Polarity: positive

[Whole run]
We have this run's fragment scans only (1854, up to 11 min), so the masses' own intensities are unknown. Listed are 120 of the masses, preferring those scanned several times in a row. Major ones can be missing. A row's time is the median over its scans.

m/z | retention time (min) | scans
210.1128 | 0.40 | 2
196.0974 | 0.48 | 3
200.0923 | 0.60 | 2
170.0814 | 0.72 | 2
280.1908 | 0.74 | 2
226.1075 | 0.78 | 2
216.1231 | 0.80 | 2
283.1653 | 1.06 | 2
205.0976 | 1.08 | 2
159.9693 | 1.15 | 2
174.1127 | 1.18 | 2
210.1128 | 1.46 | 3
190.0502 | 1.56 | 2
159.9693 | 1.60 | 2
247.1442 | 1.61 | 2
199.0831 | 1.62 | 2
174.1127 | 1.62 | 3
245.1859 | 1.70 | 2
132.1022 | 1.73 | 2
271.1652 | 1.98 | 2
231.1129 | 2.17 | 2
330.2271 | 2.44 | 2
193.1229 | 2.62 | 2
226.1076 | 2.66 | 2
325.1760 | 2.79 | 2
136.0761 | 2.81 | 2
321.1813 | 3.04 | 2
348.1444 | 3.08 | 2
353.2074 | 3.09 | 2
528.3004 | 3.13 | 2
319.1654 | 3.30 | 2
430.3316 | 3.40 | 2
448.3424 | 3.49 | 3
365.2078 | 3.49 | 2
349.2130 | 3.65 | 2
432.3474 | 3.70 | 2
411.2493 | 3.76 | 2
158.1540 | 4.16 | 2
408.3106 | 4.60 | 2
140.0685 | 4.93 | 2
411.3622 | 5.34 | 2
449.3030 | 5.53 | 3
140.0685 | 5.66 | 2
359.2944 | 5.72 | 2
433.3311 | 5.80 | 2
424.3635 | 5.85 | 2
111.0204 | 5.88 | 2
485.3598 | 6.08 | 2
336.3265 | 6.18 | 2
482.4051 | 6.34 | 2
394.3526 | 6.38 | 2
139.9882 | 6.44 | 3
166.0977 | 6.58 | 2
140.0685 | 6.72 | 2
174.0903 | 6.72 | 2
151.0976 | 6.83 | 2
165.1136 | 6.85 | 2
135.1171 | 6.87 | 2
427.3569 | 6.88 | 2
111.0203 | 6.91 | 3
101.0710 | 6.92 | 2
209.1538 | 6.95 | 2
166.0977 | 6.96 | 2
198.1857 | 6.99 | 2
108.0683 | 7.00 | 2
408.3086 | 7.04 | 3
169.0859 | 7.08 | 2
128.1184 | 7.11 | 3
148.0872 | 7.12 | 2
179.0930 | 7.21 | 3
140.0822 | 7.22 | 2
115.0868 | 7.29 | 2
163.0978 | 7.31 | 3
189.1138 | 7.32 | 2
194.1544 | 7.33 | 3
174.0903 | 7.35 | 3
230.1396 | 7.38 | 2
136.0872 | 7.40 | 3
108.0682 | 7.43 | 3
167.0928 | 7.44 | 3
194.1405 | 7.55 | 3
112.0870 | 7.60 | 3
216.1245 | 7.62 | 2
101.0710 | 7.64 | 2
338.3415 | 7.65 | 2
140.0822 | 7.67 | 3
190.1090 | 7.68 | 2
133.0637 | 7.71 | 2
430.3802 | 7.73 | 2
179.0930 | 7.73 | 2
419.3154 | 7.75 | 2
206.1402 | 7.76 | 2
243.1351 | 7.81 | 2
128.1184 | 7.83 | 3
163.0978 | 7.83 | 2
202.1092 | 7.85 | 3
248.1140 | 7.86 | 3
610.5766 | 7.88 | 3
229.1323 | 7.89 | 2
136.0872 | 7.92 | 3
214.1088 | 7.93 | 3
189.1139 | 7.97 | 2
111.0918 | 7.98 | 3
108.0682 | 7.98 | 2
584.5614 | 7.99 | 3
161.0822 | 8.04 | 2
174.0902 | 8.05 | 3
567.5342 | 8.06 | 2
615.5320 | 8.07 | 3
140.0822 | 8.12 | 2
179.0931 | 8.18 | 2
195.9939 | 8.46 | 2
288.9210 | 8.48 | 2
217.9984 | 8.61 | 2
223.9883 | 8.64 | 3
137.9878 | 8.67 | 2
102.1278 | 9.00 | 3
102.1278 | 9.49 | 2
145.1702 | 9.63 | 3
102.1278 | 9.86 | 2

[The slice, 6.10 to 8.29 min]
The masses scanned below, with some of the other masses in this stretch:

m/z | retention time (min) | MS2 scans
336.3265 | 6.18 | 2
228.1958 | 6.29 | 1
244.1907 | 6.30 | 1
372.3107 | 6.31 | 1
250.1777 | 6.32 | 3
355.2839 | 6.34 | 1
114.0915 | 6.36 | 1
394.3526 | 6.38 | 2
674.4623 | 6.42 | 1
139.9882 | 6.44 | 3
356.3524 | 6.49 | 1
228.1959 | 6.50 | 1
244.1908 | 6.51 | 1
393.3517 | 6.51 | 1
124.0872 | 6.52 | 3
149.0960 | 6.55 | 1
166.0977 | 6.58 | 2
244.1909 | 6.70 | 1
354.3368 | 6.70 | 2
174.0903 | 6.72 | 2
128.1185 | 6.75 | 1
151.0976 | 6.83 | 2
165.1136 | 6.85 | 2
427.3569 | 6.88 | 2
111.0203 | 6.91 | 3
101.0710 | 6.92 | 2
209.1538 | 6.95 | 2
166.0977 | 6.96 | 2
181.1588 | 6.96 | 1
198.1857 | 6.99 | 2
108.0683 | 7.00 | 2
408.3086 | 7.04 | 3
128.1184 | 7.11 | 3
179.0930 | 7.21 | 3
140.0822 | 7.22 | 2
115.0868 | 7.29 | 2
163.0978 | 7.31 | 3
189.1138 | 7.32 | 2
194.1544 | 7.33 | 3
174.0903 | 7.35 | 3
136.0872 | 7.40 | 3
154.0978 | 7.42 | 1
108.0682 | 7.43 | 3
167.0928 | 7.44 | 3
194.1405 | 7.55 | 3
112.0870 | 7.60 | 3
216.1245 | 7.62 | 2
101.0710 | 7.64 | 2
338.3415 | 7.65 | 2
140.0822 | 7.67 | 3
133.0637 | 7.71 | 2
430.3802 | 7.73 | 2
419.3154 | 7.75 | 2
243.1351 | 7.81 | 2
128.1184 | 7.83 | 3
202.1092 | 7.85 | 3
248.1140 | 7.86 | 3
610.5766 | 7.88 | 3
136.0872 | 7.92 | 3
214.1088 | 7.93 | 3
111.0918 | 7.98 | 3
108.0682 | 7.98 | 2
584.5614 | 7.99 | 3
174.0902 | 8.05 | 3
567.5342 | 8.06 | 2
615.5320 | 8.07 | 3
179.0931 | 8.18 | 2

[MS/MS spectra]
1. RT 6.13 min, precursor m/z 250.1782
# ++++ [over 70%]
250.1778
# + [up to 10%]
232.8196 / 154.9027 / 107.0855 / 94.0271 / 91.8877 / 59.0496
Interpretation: Ion formula C13H25NNaO2+; adduct and structure open. Another ion of the same compound would help confirm this. (p = 0.92).
Peaks: 59.0496: C3H7O+ | 94.0271: C3H5NNaO+ | 107.0855: C8H11+ | 250.1778: precursor

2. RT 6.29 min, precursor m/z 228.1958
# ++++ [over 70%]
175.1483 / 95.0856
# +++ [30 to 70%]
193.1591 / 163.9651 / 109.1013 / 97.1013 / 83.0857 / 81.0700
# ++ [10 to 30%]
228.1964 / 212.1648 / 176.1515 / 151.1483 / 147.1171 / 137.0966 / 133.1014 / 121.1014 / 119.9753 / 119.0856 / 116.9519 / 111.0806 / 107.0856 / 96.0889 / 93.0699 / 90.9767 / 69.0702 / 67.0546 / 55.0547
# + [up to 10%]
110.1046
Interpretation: Ion formula C13H26NO2+; adduct and structure open. (p = 1.00). Class: Fatty Acyls.
Peaks: 55.0547: C4H7+ | 67.0546: C5H7+ | 69.0702: C5H9+ | 81.0700: C6H9+ | 83.0857: C6H11+ | 93.0699: C7H9+ | 95.0856: C7H11+ | 97.1013: C7H13+ | 107.0856: C8H11+ | 109.1013: C8H13+ | 111.0806: C7H11O+ | 119.0856: C9H11+ | 121.1014: C9H13+ | 133.1014: C10H13+ | 147.1171: C11H15+ | 151.1483: C11H19+ | 175.1483: C13H19+ | 193.1591: C13H21O+ | 212.1648: C12H22NO2+ | 228.1964: precursor

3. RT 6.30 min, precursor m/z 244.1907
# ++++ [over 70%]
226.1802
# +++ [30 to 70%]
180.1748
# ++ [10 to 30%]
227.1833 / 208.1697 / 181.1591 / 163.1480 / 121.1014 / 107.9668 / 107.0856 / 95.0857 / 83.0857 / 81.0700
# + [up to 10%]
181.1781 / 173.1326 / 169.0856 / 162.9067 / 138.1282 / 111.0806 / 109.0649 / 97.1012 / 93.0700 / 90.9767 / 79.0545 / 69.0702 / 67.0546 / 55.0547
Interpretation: C13H26NO3+; most likely C13H25NO3 as [M+H]+. No structure assigned. (p = 0.96). Class: Fatty Acyls.
Possible structures for C13H25NO3 [M+H]+ (probability): 13-amino-13-oxotridecanoic acid, NC(=O)CCCCCCCCCCCC(=O)O (in silico), p=0.21 | not listed, p=0.79
Peaks: 55.0547: C4H7+ | 67.0546: C5H7+ | 69.0702: C5H9+ | 79.0545: C6H7+ | 81.0700: C6H9+ | 83.0857: C6H11+ | 93.0700: C7H9+ | 95.0857: C7H11+ | 97.1012: C7H13+ | 107.0856: C8H11+ | 109.0649: C7H9O+ | 111.0806: C7H11O+ | 121.1014: C9H13+ | 138.1282: C9H16N+ | 163.1480: C12H19+ | 173.1326: C13H17+ | 180.1748: C12H22N+ | 181.1591: C12H21O+ | 208.1697: C13H22NO+ | 226.1802: C13H24NO2+

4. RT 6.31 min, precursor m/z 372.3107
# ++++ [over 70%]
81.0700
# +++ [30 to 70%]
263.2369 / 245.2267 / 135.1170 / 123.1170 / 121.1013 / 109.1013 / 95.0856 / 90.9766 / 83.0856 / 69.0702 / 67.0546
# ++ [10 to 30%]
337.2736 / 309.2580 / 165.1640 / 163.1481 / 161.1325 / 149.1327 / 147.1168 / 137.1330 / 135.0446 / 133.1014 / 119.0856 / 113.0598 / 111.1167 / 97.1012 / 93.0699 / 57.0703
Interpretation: C21H38O4, [M+NH4]+: MG 18:2 or an isomer (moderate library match). Belongs to monoacylglycerol.
Peaks: 81.0700: C6H9+ | 83.0856: C6H11+ | 93.0699: C7H9+ | 95.0856: C7H11+ | 97.1012: C7H13+ | 109.1013: C8H13+ | 111.1167: C8H15+ | 119.0856: C9H11+ | 121.1013: C9H13+ | 123.1170: C9H15+ | 133.1014: C10H13+ | 135.1170: C10H15+ | 137.1330: C10H17+ | 147.1168: C11H15+ | 149.1327: C11H17+ | 161.1325: C12H17+ | 163.1481: C12H19+ | 165.1640: C12H21+ | 245.2267: C18H29+ | 263.2369: C18H31O+ | 337.2736: C21H37O3+

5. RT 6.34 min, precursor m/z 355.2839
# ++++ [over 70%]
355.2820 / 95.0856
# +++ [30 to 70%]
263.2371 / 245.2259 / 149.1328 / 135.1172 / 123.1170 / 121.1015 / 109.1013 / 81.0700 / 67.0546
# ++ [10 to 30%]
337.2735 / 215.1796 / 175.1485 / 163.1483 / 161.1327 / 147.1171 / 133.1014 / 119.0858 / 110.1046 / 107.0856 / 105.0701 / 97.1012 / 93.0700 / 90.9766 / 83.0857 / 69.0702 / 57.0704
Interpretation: Comes out with scan 4, and the two masses fit one molecule, C21H38O4, as [M+NH4]+ there and [M+H]+ here. Level 3: C21H38O4 | [M+H]+ | MG 18:2 or isomer. Class: monoacylglycerol.
Peaks: 81.0700: C6H9+ | 83.0857: C6H11+ | 93.0700: C7H9+ | 95.0856: C7H11+ | 97.1012: C7H13+ | 105.0701: C8H9+ | 107.0856: C8H11+ | 109.1013: C8H13+ | 119.0858: C9H11+ | 121.1015: C9H13+ | 123.1170: C9H15+ | 133.1014: C10H13+ | 135.1172: C10H15+ | 147.1171: C11H15+ | 149.1328: C11H17+ | 161.1327: C12H17+ | 163.1483: C12H19+ | 175.1485: C13H19+ | 245.2259: C18H29+ | 263.2371: C18H31O+ | 337.2735: C21H37O3+ | 355.2820: precursor

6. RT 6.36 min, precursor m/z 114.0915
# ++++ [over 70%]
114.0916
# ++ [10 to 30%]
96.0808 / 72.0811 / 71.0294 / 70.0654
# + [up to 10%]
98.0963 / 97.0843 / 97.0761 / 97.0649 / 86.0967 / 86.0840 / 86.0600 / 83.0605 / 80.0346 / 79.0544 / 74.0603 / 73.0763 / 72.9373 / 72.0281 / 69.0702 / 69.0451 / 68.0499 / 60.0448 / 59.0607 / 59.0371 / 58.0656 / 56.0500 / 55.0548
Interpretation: Ion formula C6H12NO+; adduct and structure open. (p = 1.00).
Peaks: 55.0548: C4H7+ | 56.0500: C3H6N+ | 58.0656: C3H8N+ | 60.0448: C2H6NO+ | 68.0499: C4H6N+ | 69.0702: C5H9+ | 70.0654: C4H8N+ | 72.0811: C4H10N+ | 74.0603: C3H8NO+ | 79.0544: C6H7+ | 86.0600: C4H8NO+ | 86.0967: C5H12N+ | 96.0808: C6H10N+ | 97.0649: C6H9O+ | 114.0916: precursor

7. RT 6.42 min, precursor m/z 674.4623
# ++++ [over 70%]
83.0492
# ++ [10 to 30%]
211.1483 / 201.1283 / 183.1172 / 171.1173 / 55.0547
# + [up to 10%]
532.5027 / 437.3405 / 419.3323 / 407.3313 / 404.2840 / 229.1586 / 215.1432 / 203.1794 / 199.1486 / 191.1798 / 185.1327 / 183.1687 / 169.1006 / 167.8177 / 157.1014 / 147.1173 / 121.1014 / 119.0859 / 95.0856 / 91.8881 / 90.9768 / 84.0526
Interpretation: C39H64NO8+; most likely C39H60O8 as [M+NH4]+. No structure assigned. (p = 0.95).
Possible structures for C39H60O8 [M+NH4]+ (probability): CC=CC(=O)OCC12C(O)CC3(C)C(=CCC4C5(C)CCC(O)C(C)(COC(=O)C(C)=CC)C5CCC43C)C1CC(C)(C)C(O)C2O, p=0.06 | CC=C(C)C(=O)OC1C(O)C(C)(C)CC2C3=CCC4C5(C)CCC(O)C(C)(C)C5CCC4(C)C3(C)CC(OC(C)=O)C21COC(C)=O, p=0.05 | CC=C(C)C(=O)OC1C(OC(C)=O)C2(CO)C(OC(C)=O)CC3(C)C(=CCC4C5(C)CCC(O)C(C)(C)C5CCC43C)C2CC1(C)C (in silico), p=0.05 | CC=C(C)C(=O)OC1C(OC(=O)C(C)=CC)C2(CO)C(CC1(C)C)C1=CCC3C4(C)CCC(O)C(C)C4CCC3(C)C1(C)C(O)C2O, p=0.03 | not listed, p=0.81
Peaks: 55.0547: C4H7+ | 83.0492: C5H7O+ | 95.0856: C7H11+ | 119.0859: C9H11+ | 121.1014: C9H13+ | 147.1173: C11H15+ | 157.1014: C12H13+ | 169.1006: C13H13+ | 171.1173: C13H15+ | 183.1172: C14H15+ | 185.1327: C14H17+ | 191.1798: C14H23+ | 199.1486: C15H19+ | 201.1283: C14H17O+ | 203.1794: C15H23+ | 211.1483: C16H19+ | 215.1432: C15H19O+ | 229.1586: C16H21O+ | 407.3313: C29H43O+ | 419.3323: C30H43O+

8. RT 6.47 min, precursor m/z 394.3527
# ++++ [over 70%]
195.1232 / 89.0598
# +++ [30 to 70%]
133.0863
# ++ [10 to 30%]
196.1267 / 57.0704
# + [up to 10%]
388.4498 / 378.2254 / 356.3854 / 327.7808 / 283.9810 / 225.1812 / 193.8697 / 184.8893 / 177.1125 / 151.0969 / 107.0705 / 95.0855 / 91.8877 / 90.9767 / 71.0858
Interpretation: C21H48NO5+; most likely C21H44O5 as [M+NH4]+. No structure assigned. (p = 0.94). Class: Organooxygen compounds.
Peaks: 57.0704: C4H9+ | 71.0858: C5H11+ | 95.0855: C7H11+ | 107.0705: C4H11O3+ | 151.0969: C6H15O4+ | 195.1232: C8H19O5+

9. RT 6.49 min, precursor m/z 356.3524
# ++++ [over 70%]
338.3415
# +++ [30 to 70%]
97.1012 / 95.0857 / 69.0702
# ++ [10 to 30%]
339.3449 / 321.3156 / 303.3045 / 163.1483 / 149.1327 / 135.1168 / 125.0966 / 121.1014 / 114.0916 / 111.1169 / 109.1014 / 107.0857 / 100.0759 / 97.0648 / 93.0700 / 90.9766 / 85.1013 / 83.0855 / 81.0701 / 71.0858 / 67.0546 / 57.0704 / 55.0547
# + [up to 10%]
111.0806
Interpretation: Ion formula C22H46NO2+; adduct and structure open. (p = 0.99).
Peaks: 55.0547: C4H7+ | 57.0704: C4H9+ | 67.0546: C5H7+ | 69.0702: C5H9+ | 71.0858: C5H11+ | 81.0701: C6H9+ | 83.0855: C6H11+ | 85.1013: C6H13+ | 93.0700: C7H9+ | 95.0857: C7H11+ | 97.0648: C6H9O+ | 97.1012: C7H13+ | 100.0759: C5H10NO+ | 107.0857: C8H11+ | 109.1014: C8H13+ | 111.0806: C7H11O+ | 111.1169: C8H15+ | 114.0916: C6H12NO+ | 121.1014: C9H13+ | 125.0966: C8H13O+ | 135.1168: C10H15+ | 149.1327: C11H17+ | 163.1483: C12H19+ | 303.3045: C22H39+ | 321.3156: C22H41O+ | 338.3415: C22H44NO+

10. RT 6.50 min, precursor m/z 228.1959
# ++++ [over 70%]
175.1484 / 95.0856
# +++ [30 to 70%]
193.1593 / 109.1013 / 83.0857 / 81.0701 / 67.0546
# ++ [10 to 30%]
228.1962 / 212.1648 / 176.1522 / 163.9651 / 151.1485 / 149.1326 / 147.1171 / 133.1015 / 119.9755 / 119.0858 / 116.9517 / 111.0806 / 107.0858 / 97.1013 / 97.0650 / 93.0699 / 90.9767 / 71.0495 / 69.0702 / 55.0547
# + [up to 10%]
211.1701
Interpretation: Ion formula C13H26NO2+; adduct and structure open. (p = 1.00). Class: Fatty Acyls.
Peaks: 55.0547: C4H7+ | 67.0546: C5H7+ | 69.0702: C5H9+ | 71.0495: C4H7O+ | 81.0701: C6H9+ | 83.0857: C6H11+ | 93.0699: C7H9+ | 95.0856: C7H11+ | 97.0650: C6H9O+ | 97.1013: C7H13+ | 107.0858: C8H11+ | 109.1013: C8H13+ | 111.0806: C7H11O+ | 119.0858: C9H11+ | 133.1015: C10H13+ | 147.1171: C11H15+ | 149.1326: C11H17+ | 151.1485: C11H19+ | 175.1484: C13H19+ | 193.1593: C13H21O+ | 211.1701: C13H23O2+ | 212.1648: C12H22NO2+ | 228.1962: precursor

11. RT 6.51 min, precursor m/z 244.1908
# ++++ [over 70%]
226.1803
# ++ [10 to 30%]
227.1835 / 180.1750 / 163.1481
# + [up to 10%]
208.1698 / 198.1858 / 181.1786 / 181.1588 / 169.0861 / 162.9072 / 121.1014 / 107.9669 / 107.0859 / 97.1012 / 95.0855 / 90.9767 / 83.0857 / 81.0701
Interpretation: C13H26NO3+; most likely C13H25NO3 as [M+H]+. No structure assigned. (p = 0.96). Class: Fatty Acyls.
Possible structures for C13H25NO3 [M+H]+ (probability): 13-amino-13-oxotridecanoic acid, NC(=O)CCCCCCCCCCCC(=O)O (in silico), p=0.21 | not listed, p=0.79
Peaks: 81.0701: C6H9+ | 83.0857: C6H11+ | 95.0855: C7H11+ | 97.1012: C7H13+ | 107.0859: C8H11+ | 121.1014: C9H13+ | 163.1481: C12H19+ | 180.1750: C12H22N+ | 181.1588: C12H21O+ | 198.1858: C12H24NO+ | 208.1698: C13H22NO+ | 226.1803: C13H24NO2+

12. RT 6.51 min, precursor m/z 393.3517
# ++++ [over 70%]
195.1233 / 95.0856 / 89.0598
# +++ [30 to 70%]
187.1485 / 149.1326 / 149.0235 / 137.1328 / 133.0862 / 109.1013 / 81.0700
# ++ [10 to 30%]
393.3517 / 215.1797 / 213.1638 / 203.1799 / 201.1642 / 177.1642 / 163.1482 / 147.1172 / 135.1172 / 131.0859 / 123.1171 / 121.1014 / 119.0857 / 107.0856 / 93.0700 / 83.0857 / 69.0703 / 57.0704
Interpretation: Ion formula C29H45+; adduct and structure open. Another ion of the same compound would help confirm this. (p = 0.96).
Peaks: 57.0704: C4H9+ | 69.0703: C5H9+ | 81.0700: C6H9+ | 83.0857: C6H11+ | 93.0700: C7H9+ | 95.0856: C7H11+ | 107.0856: C8H11+ | 109.1013: C8H13+ | 119.0857: C9H11+ | 121.1014: C9H13+ | 123.1171: C9H15+ | 131.0859: C10H11+ | 135.1172: C10H15+ | 137.1328: C10H17+ | 147.1172: C11H15+ | 149.1326: C11H17+ | 163.1482: C12H19+ | 177.1642: C13H21+ | 187.1485: C14H19+ | 201.1642: C15H21+ | 203.1799: C15H23+ | 213.1638: C16H21+ | 215.1797: C16H23+ | 393.3517: precursor

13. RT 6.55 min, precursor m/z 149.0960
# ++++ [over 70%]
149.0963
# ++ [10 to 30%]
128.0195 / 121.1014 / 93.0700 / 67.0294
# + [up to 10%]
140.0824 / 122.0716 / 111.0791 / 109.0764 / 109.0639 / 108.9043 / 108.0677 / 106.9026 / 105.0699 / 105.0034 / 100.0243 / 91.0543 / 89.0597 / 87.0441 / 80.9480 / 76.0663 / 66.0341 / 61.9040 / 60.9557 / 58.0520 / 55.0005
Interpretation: C10H13O+; most likely C10H12O as [M+H]+. No structure assigned.

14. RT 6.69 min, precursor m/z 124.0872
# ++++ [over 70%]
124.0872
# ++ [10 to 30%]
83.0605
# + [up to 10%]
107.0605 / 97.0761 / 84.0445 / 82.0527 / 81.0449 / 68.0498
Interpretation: Ion formula C6H10N3+; adduct and structure open. (p = 0.96).
Peaks: 68.0498: C4H6N+ | 81.0449: C4H5N2+ | 83.0605: C4H7N2+ | 97.0761: C5H9N2+ | 107.0605: C6H7N2+ | 124.0872: precursor

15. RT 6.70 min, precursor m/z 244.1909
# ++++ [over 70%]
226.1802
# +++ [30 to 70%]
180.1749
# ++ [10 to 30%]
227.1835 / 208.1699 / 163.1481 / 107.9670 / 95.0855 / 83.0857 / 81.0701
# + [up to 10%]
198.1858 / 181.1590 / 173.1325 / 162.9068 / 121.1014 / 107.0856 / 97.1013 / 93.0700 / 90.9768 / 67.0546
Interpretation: C13H26NO3+; most likely C13H25NO3 as [M+H]+. No structure assigned. (p = 0.97). Class: Fatty Acyls.
Possible structures for C13H25NO3 [M+H]+ (probability): 13-amino-13-oxotridecanoic acid, NC(=O)CCCCCCCCCCCC(=O)O (in silico), p=0.21 | not listed, p=0.79
Peaks: 67.0546: C5H7+ | 81.0701: C6H9+ | 83.0857: C6H11+ | 93.0700: C7H9+ | 95.0855: C7H11+ | 97.1013: C7H13+ | 107.0856: C8H11+ | 121.1014: C9H13+ | 163.1481: C12H19+ | 173.1325: C13H17+ | 180.1749: C12H22N+ | 181.1590: C12H21O+ | 198.1858: C12H24NO+ | 208.1699: C13H22NO+ | 226.1802: C13H24NO2+

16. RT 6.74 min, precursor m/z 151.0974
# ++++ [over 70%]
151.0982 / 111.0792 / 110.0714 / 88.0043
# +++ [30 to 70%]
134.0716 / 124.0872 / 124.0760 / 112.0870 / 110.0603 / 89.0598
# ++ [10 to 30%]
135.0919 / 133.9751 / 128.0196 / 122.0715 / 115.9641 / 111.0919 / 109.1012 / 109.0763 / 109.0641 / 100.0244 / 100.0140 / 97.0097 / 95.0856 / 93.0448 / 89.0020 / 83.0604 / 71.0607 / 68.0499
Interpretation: Ion formula C7H11N4+; adduct and structure open. (p = 0.96).
Peaks: 68.0499: C4H6N+ | 71.0607: C3H7N2+ | 83.0604: C4H7N2+ | 93.0448: C5H5N2+ | 109.0641: C5H7N3+• | 109.0763: C6H9N2+ | 110.0714: C5H8N3+ | 111.0919: C6H11N2+ | 112.0870: C5H10N3+ | 122.0715: C6H8N3+ | 124.0872: C6H10N3+ | 134.0716: C7H8N3+ | 151.0982: precursor

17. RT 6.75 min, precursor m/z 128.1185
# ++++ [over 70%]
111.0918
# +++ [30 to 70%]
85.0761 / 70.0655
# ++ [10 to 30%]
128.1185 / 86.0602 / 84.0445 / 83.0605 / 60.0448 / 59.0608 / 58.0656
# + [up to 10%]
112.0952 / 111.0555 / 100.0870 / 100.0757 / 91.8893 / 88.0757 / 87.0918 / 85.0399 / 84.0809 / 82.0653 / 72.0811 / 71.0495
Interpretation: Ion formula C6H14N3+; adduct and structure open. (p = 1.00).
Possible structures for C6H13N3 [M+H]+ (probability): 2-(2-methyl-4,5-dihydroimidazol-1-yl)ethanamine, CC1=NCCN1CCN, p=0.10 | not listed, p=0.90
Peaks: 58.0656: C3H8N+ | 59.0608: C2H7N2+ | 70.0655: C4H8N+ | 72.0811: C4H10N+ | 82.0653: C5H8N+ | 83.0605: C4H7N2+ | 84.0809: C5H10N+ | 85.0761: C4H9N2+ | 87.0918: C4H11N2+ | 100.0870: C4H10N3+ | 111.0918: C6H11N2+ | 128.1185: precursor

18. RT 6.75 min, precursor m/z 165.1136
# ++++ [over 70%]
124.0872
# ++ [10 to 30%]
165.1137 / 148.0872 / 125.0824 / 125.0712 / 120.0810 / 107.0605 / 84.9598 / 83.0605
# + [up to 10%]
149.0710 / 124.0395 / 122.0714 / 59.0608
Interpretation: Ion formula C8H13N4+; adduct and structure open. (p = 1.00).
Peaks: 59.0608: C2H7N2+ | 83.0605: C4H7N2+ | 107.0605: C6H7N2+ | 122.0714: C6H8N3+ | 124.0872: C6H10N3+ | 125.0824: C5H9N4+ | 148.0872: C8H10N3+ | 165.1137: precursor

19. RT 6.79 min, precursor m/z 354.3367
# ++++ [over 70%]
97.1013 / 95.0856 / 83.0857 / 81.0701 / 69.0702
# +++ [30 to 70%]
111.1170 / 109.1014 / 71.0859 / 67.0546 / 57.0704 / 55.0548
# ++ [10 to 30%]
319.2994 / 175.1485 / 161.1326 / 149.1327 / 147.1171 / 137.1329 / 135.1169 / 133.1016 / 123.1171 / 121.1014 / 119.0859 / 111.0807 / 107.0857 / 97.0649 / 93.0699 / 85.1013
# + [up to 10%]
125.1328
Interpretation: Ion formula C22H44NO2+; adduct and structure open. (p = 1.00).
Peaks: 55.0548: C4H7+ | 57.0704: C4H9+ | 67.0546: C5H7+ | 69.0702: C5H9+ | 71.0859: C5H11+ | 81.0701: C6H9+ | 83.0857: C6H11+ | 85.1013: C6H13+ | 93.0699: C7H9+ | 95.0856: C7H11+ | 97.0649: C6H9O+ | 97.1013: C7H13+ | 107.0857: C8H11+ | 109.1014: C8H13+ | 111.0807: C7H11O+ | 111.1170: C8H15+ | 119.0859: C9H11+ | 121.1014: C9H13+ | 123.1171: C9H15+ | 125.1328: C9H17+ | 133.1016: C10H13+ | 135.1169: C10H15+ | 137.1329: C10H17+ | 147.1171: C11H15+ | 149.1327: C11H17+ | 161.1326: C12H17+ | 175.1485: C13H19+ | 319.2994: C22H39O+

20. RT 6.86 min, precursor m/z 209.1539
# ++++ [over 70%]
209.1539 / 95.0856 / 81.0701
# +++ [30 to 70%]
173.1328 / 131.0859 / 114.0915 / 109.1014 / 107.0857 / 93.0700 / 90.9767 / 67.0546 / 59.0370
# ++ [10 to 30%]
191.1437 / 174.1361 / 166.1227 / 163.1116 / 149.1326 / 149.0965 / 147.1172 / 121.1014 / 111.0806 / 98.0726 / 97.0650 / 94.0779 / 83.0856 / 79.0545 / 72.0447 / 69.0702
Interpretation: Ion formula C13H21O2+; adduct and structure open. (p = 1.00).
Peaks: 67.0546: C5H7+ | 69.0702: C5H9+ | 79.0545: C6H7+ | 81.0701: C6H9+ | 83.0856: C6H11+ | 93.0700: C7H9+ | 95.0856: C7H11+ | 97.0650: C6H9O+ | 107.0857: C8H11+ | 109.1014: C8H13+ | 111.0806: C7H11O+ | 121.1014: C9H13+ | 131.0859: C10H11+ | 147.1172: C11H15+ | 149.0965: C10H13O+ | 149.1326: C11H17+ | 163.1116: C11H15O+ | 173.1328: C13H17+ | 191.1437: C13H19O+ | 209.1539: precursor

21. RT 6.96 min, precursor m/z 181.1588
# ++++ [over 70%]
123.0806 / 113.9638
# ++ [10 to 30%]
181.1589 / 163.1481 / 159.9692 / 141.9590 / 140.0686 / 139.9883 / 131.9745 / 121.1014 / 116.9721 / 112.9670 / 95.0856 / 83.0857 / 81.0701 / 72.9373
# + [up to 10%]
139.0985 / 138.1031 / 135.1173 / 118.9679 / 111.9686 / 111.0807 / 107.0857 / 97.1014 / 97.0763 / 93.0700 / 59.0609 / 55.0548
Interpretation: Ion formula probably C12H21O+. Much of the strong signal is not assigned to this ion.

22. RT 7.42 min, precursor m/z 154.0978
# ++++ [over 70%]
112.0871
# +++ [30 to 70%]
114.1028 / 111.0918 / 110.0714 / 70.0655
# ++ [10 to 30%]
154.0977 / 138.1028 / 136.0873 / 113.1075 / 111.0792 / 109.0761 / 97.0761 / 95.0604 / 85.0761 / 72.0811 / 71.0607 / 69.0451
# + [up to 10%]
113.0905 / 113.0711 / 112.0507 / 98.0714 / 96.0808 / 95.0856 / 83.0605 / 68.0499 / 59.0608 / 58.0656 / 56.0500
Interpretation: Tentatively N-Acetylhistamine, CC(=O)NCCc1c[nH]cn1 (C7H11N3O, [M+H]+). (p = 0.58).
Possible structures for C7H11N3O [M+H]+ (probability): N-Acetylhistamine, CC(=O)NCCc1c[nH]cn1, p=0.58 | not listed, p=0.42
Peaks: 56.0500: C3H6N+ | 58.0656: C3H8N+ | 59.0608: C2H7N2+ | 68.0499: C4H6N+ | 69.0451: C3H5N2+ | 70.0655: C4H8N+ | 71.0607: C3H7N2+ | 72.0811: C4H10N+ | 83.0605: C4H7N2+ | 85.0761: C4H9N2+ | 95.0604: C5H7N2+ | 96.0808: C6H10N+ | 97.0761: C5H9N2+ | 98.0714: C4H8N3+ | 109.0761: C6H9N2+ | 110.0714: C5H8N3+ | 111.0918: C6H11N2+ | 112.0507: C4H6N3O+ | 112.0871: C5H10N3+ | 113.0711: C5H9N2O+ | 136.0873: C7H10N3+ | 154.0977: precursor

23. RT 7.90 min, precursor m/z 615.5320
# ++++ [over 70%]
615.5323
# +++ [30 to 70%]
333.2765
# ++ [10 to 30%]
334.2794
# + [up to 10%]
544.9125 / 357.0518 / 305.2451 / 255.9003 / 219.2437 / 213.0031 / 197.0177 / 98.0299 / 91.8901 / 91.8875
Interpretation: Ion formula C38H72NaO4+; adduct and structure open. Another ion of the same compound would help confirm this.

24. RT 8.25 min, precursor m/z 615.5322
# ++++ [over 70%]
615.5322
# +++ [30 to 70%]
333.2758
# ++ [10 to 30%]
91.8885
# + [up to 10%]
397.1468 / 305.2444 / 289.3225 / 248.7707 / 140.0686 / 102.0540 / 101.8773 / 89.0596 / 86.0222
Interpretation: Ion formula C38H72NaO4+; adduct and structure open. Another ion of the same compound would help confirm this.

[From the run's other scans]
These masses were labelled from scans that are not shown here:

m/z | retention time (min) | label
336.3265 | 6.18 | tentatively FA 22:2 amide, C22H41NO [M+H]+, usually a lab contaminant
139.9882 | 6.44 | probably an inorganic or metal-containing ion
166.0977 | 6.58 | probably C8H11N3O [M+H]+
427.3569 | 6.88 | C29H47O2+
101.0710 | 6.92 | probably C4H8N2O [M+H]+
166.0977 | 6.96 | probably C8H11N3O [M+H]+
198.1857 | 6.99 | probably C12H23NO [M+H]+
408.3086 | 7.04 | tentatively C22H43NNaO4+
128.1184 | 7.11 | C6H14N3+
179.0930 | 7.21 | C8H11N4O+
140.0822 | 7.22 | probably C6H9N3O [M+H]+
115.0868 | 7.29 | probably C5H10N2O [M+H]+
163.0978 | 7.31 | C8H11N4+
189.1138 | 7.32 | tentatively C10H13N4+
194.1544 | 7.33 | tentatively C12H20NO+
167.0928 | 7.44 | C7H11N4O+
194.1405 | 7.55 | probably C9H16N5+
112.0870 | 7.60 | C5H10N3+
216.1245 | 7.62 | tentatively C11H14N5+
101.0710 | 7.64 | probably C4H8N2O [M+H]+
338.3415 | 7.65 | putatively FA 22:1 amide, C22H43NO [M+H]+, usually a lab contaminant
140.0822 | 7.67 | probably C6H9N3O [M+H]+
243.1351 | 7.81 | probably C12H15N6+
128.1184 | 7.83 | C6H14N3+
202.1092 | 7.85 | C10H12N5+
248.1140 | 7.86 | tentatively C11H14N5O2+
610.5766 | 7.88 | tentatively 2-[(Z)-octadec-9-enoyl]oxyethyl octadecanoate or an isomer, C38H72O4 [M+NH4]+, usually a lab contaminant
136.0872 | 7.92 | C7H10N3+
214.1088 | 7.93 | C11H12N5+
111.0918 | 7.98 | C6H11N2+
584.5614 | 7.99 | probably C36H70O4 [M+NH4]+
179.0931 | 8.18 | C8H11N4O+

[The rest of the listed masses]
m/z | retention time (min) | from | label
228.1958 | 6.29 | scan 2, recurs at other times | C13H26NO2+ (perhaps background, or a peak's tail)
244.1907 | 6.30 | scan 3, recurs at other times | probably C13H25NO3 [M+H]+ (perhaps background, or a peak's tail)
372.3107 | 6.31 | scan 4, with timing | probably [M+NH4]+ of the molecule that gives 355.2839 (tentatively MG 18:2 or an isomer)
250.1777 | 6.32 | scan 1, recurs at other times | probably C13H25NNaO2+ (perhaps background, or a peak's tail)
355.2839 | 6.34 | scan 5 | tentatively MG 18:2 or an isomer, C21H38O4 [M+H]+
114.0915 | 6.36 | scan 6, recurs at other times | C6H12NO+ (perhaps background, or a peak's tail)
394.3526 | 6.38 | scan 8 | probably C21H44O5 [M+NH4]+, in a PEG-type series, so probably a contaminant
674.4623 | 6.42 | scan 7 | probably C39H60O8 [M+NH4]+
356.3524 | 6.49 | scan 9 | C22H46NO2+
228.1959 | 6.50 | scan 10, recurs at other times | C13H26NO2+ (perhaps background, or a peak's tail)
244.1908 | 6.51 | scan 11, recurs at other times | probably C13H25NO3 [M+H]+ (perhaps background, or a peak's tail)
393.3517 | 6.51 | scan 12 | probably C29H45+
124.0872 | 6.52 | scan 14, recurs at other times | C6H10N3+ (perhaps background, or a peak's tail)
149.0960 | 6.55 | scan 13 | probably C10H12O [M+H]+
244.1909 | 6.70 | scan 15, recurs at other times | probably C13H25NO3 [M+H]+ (perhaps background, or a peak's tail)
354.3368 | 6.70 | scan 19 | C22H44NO2+
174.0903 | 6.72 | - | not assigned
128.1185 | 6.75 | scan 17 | C6H14N3+
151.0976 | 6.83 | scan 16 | C7H11N4+
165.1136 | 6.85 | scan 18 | C8H13N4+
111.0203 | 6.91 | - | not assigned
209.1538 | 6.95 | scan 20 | C13H21O2+
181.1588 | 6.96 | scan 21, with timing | probably [M+H-NH3]+ of the molecule that gives 198.1857 (C12H23NO)
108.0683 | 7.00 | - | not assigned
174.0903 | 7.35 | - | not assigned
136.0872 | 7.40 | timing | probably [M+H-H2O]+ of the molecule that gives 154.0978 (tentatively N-Acetylhistamine)
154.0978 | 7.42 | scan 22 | tentatively N-Acetylhistamine, C7H11N3O [M+H]+
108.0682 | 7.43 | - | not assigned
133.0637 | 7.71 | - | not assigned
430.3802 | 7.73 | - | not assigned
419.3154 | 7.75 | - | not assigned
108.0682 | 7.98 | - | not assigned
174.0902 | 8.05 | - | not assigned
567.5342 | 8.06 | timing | probably [M+H]+ of the molecule that gives 584.5614 (C36H70O4)
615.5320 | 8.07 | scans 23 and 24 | probably C38H72NaO4+

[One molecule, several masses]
- At 6.34 min, 2 masses probably come from one molecule, tentatively MG 18:2 or an isomer (C21H38O4): 355.2839 [M+H]+ and 372.3107 [M+NH4]+.
- At 6.99 min, 2 masses probably come from one molecule, C12H23NO: 198.1857 [M+H]+ and 181.1588 [M+H-NH3]+.
- At 7.42 min, 2 masses probably come from one molecule, tentatively N-Acetylhistamine (C7H11N3O): 154.0978 [M+H]+ and 136.0872 [M+H-H2O]+.
- At 7.99 min, 2 masses probably come from one molecule, C36H70O4: 584.5614 [M+NH4]+ and 567.5342 [M+H]+.